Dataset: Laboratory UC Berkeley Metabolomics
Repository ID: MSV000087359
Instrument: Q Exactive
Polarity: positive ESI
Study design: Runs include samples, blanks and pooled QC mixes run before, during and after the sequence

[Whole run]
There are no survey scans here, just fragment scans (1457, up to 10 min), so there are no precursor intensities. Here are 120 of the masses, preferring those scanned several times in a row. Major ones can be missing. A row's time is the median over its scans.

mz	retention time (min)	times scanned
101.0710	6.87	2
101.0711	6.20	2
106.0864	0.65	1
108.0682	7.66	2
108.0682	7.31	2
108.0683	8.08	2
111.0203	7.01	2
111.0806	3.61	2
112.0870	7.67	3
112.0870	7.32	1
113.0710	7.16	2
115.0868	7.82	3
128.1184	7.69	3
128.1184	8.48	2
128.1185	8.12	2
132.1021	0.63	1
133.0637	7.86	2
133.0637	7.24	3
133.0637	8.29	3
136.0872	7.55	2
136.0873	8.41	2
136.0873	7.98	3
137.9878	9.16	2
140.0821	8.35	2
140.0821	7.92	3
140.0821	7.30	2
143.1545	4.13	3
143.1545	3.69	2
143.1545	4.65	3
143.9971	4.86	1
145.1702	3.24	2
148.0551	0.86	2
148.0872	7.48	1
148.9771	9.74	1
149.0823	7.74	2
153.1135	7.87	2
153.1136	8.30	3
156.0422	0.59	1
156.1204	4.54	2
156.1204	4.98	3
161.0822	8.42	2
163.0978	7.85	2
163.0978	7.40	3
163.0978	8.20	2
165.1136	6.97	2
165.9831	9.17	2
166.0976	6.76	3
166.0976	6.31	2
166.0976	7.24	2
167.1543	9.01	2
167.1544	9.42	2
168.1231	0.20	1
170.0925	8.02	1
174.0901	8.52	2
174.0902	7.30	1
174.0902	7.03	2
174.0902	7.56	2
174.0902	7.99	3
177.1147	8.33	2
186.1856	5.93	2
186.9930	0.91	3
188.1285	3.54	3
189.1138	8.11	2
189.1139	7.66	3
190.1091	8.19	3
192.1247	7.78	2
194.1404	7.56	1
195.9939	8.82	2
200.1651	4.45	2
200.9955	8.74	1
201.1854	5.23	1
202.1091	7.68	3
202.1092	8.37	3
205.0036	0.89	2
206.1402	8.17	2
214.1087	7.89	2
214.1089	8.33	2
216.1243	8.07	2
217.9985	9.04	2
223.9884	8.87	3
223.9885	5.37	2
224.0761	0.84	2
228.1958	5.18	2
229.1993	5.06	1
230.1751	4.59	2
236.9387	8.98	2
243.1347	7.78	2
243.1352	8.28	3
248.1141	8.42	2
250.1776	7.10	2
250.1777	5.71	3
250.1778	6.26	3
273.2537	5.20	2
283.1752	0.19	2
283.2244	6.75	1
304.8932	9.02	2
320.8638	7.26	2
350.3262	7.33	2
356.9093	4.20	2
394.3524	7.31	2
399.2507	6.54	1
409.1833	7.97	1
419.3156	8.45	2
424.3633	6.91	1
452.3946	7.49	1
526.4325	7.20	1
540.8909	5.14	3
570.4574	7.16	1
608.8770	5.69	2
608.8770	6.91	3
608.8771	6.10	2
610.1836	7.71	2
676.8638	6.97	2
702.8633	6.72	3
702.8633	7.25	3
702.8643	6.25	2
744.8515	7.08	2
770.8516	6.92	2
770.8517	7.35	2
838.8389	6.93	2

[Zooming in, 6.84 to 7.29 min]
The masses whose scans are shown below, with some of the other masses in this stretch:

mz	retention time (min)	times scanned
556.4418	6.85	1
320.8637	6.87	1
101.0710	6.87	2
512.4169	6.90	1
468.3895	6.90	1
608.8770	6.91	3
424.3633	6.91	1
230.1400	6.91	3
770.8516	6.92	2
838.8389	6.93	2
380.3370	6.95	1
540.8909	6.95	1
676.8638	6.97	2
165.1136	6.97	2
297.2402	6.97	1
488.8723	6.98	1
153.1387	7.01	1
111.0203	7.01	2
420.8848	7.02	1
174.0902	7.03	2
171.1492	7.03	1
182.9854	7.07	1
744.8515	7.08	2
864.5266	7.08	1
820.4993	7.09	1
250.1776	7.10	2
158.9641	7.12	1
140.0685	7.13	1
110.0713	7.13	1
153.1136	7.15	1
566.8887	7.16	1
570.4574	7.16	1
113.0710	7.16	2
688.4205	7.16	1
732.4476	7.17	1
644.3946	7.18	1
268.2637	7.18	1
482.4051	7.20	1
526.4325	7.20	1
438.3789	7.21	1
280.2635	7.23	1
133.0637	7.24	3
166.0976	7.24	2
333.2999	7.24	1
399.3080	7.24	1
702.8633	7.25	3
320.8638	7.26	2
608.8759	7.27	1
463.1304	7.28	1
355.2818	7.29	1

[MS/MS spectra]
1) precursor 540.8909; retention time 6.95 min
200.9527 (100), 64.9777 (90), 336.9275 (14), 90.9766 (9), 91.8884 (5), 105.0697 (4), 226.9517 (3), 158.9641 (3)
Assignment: Reads as inorganic or metal-containing ion. Estimated probability 0.80.

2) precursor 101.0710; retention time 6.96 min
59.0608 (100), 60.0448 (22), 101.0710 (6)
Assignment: C4H9N2O+; most likely C4H8N2O as [M+H]+. No structure assigned. Estimated probability 0.82.
Peak assignments:
- 101.0710 C4H9N2O+ (precursor)
- 60.0448 C2H6NO+ (C2H3N lost)
- 59.0608 C2H7N2+ (C2H2O lost)
Ranked candidates for C4H8N2O [M+H]+:
- N-(1-aminoethylidene)acetamide, CC(=O)N=C(C)N, p=20%
- N-(methyliminomethyl)acetamide, CN=CNC(C)=O, p=5%
- something else, p=75%

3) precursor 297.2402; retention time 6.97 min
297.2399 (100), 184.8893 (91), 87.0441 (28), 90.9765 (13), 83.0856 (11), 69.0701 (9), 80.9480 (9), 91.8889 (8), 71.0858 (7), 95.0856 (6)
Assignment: Tentative composition C16H34NaO3+. This ion alone may not settle the call.

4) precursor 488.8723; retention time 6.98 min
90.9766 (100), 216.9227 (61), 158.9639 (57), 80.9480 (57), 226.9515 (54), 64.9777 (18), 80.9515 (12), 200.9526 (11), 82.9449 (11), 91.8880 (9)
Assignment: Reads as inorganic or metal-containing ion. Estimated probability 0.80.

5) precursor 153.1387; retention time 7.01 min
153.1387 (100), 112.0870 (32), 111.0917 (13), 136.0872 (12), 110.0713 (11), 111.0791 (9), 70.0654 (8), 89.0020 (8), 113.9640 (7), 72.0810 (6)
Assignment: The ion is C9H17N2+. This ion alone may not settle the call.

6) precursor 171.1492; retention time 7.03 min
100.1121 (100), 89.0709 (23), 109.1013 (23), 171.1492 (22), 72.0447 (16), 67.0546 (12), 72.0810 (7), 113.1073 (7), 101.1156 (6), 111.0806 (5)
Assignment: C9H19N2O+; most likely C9H18N2O as [M+H]+. No structure assigned. Estimated probability 0.84.
Peak assignments:
- 171.1492 C9H19N2O+ (precursor)
- 113.1073 C6H13N2+ (C3H6O lost)
- 111.0806 C7H11O+ (C2H8N2 lost)
- 109.1013 C8H13+ (CH6N2O lost)
- 100.1121 C6H14N+ (C3H5NO lost)
- 89.0709 C3H9N2O+ (C6H10 lost)
- 72.0810 C4H10N+ (C5H9NO lost)
- 72.0447 C3H6NO+ (C6H13N lost)
- 67.0546 C5H7+ (C4H12N2O lost)

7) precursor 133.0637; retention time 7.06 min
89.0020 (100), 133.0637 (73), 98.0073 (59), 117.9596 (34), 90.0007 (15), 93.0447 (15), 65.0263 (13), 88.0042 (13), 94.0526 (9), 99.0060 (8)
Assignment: Low-mass fragments fit 93.0447 C5H5N2+.

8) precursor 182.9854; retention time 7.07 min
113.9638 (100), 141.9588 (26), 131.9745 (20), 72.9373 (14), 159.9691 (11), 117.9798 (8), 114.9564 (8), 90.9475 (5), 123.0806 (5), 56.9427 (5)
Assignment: Reads as inorganic or metal-containing ion. Estimated probability 0.80.

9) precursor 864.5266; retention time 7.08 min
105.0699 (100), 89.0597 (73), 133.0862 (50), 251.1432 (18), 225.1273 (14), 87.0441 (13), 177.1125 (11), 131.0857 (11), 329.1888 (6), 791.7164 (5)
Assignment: Low-mass fragments fit 133.0862 C6H13O3+, 131.0857 C10H11+, 105.0699 C8H9+, 89.0597 C4H9O2+, 87.0441 C4H7O2+. Often a marker: 133.0862 (polyethylene glycol unit), 89.0597 (polyethylene glycol unit); isomers are possible.

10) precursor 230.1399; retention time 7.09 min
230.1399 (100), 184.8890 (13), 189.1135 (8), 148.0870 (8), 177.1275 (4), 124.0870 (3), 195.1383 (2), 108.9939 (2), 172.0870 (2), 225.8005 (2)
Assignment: The ion is C12H16N5+. A better scan would help confirm this.

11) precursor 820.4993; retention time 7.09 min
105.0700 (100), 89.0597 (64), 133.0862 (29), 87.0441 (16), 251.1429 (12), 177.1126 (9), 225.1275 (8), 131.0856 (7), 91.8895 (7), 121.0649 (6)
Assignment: Low-mass fragments fit 133.0862 C6H13O3+, 131.0856 C10H11+, 121.0649 C8H9O+, 105.0700 C8H9+, 89.0597 C4H9O2+, 87.0441 C4H7O2+. Often a marker: 133.0862 (polyethylene glycol unit), 89.0597 (polyethylene glycol unit); isomers are possible.

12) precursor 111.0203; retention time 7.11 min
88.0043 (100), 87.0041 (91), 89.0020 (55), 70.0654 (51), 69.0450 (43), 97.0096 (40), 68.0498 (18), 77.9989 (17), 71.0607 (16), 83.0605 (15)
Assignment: No annotation.

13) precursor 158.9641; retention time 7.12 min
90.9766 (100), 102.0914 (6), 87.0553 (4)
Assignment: Reads as salt cluster ion. A better scan would help confirm this. Estimated probability 0.78.

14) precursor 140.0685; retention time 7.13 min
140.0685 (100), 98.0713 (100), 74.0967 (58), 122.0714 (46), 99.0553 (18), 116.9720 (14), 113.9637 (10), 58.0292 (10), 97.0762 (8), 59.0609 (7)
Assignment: Low-mass fragments fit 99.0553 C4H7N2O+, 98.0713 C4H8N3+, 59.0609 C2H7N2+, 58.0292 C2H4NO+.

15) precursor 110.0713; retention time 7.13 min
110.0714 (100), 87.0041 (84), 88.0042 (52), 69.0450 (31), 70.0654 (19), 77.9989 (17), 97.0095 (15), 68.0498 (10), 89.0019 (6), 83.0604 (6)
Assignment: The ion is C5H8N3+. A better scan would help confirm this. Much of the strong signal is not assigned to this ion.

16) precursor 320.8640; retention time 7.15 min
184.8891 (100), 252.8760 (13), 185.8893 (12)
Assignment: Reads as inorganic or metal-containing ion. Estimated probability 0.80.

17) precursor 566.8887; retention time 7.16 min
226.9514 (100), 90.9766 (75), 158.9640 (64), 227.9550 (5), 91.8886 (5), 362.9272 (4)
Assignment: Reads as salt cluster ion. Estimated probability 0.80.

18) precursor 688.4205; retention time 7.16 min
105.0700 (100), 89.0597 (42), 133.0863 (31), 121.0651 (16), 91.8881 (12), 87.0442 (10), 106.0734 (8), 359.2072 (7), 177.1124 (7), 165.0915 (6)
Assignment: Tentative composition C42H58NO7+. A better scan would help confirm this. Estimated probability 0.78.
Peak assignments:
- 359.2072 C18H31O7+
- 165.0915 C10H13O2+
- 121.0651 C8H9O+
- 105.0700 C8H9+
- 87.0442 C4H7O2+

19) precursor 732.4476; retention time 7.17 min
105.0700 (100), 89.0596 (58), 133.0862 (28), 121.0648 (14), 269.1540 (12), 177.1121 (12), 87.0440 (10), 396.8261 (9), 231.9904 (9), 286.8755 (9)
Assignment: Low-mass fragments fit 133.0862 C6H13O3+, 121.0648 C8H9O+, 105.0700 C8H9+, 89.0596 C4H9O2+, 87.0440 C4H7O2+. Often a marker: 133.0862 (polyethylene glycol unit), 89.0596 (polyethylene glycol unit); isomers are possible.

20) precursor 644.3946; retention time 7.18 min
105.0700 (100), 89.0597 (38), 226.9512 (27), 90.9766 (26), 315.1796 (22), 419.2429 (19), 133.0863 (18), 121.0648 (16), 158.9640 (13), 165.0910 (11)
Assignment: Low-mass fragments fit 133.0863 C6H13O3+, 121.0648 C8H9O+, 105.0700 C8H9+, 89.0597 C4H9O2+. Often a marker: 133.0863 (polyethylene glycol unit), 89.0597 (polyethylene glycol unit); isomers are possible.

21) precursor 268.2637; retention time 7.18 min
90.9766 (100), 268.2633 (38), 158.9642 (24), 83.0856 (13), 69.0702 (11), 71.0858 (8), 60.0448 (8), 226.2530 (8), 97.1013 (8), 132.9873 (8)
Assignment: Tentative composition C17H34NO+. Much of the strong signal is not assigned to this ion.

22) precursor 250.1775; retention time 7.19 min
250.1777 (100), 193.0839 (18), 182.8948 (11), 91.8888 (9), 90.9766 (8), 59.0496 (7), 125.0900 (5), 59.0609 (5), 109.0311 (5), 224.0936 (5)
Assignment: Tentative composition C13H25NNaO2+. This ion alone may not settle the call.

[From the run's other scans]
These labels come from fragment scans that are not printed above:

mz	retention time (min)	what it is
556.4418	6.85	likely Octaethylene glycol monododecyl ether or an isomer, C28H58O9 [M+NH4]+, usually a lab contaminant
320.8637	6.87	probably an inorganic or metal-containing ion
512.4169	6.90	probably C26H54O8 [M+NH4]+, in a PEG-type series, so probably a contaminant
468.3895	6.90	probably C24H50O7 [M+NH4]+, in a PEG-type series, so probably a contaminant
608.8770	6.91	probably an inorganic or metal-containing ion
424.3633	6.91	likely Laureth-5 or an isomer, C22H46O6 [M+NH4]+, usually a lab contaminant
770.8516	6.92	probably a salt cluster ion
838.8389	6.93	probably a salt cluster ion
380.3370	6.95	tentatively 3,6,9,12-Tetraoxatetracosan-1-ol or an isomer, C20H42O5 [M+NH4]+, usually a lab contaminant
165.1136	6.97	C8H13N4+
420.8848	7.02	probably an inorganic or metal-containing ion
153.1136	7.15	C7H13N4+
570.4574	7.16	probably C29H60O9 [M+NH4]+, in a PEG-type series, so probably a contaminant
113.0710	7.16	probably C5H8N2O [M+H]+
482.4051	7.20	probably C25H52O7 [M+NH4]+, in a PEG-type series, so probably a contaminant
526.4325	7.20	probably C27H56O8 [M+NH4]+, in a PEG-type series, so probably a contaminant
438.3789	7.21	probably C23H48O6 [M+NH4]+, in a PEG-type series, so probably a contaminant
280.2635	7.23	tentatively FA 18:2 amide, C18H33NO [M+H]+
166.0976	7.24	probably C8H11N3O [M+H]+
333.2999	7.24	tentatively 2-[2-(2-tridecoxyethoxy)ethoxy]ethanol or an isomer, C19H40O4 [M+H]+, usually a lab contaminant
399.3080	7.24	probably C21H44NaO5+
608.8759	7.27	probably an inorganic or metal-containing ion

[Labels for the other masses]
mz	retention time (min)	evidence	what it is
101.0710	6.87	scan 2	probably C4H8N2O [M+H]+
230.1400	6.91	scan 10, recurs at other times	probably C12H16N5+ (perhaps background, or a peak's tail)
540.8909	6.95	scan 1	probably an inorganic or metal-containing ion
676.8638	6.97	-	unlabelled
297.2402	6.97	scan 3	tentatively C16H34NaO3+
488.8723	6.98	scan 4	probably an inorganic or metal-containing ion
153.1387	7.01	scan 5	probably C9H17N2+
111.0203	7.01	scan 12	unlabelled
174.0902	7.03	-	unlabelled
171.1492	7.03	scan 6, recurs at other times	probably C9H18N2O [M+H]+ (perhaps background, or a peak's tail)
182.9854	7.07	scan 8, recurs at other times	probably an inorganic or metal-containing ion (perhaps background, or a peak's tail)
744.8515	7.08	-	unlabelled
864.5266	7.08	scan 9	unlabelled
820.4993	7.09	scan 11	unlabelled
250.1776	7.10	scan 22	tentatively C13H25NNaO2+
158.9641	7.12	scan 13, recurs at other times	probably a salt cluster ion (perhaps background, or a peak's tail)
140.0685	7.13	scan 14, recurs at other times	unlabelled (perhaps background, or a peak's tail)
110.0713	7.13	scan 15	probably C5H8N3+ (the spectrum may be mixed)
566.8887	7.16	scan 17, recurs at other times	probably a salt cluster ion (perhaps background, or a peak's tail)
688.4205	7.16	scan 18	tentatively C42H58NO7+
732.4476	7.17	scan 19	unlabelled
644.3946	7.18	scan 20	unlabelled
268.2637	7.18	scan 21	tentatively C17H34NO+ (the spectrum may be mixed)
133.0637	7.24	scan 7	unlabelled
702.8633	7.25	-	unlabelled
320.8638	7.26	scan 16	probably an inorganic or metal-containing ion
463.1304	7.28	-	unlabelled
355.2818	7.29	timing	probably [M+Na]+ of the molecule that gives 333.2999 (tentatively 2-[2-(2-tridecoxyethoxy)ethoxy]ethanol or an isomer), usually a lab contaminant

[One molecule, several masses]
- At 7.24 min, 2 masses probably come from one molecule, tentatively 2-[2-(2-tridecoxyethoxy)ethoxy]ethanol or an isomer (C19H40O4), usually a lab contaminant: 333.2999 [M+H]+ and 355.2818 [M+Na]+.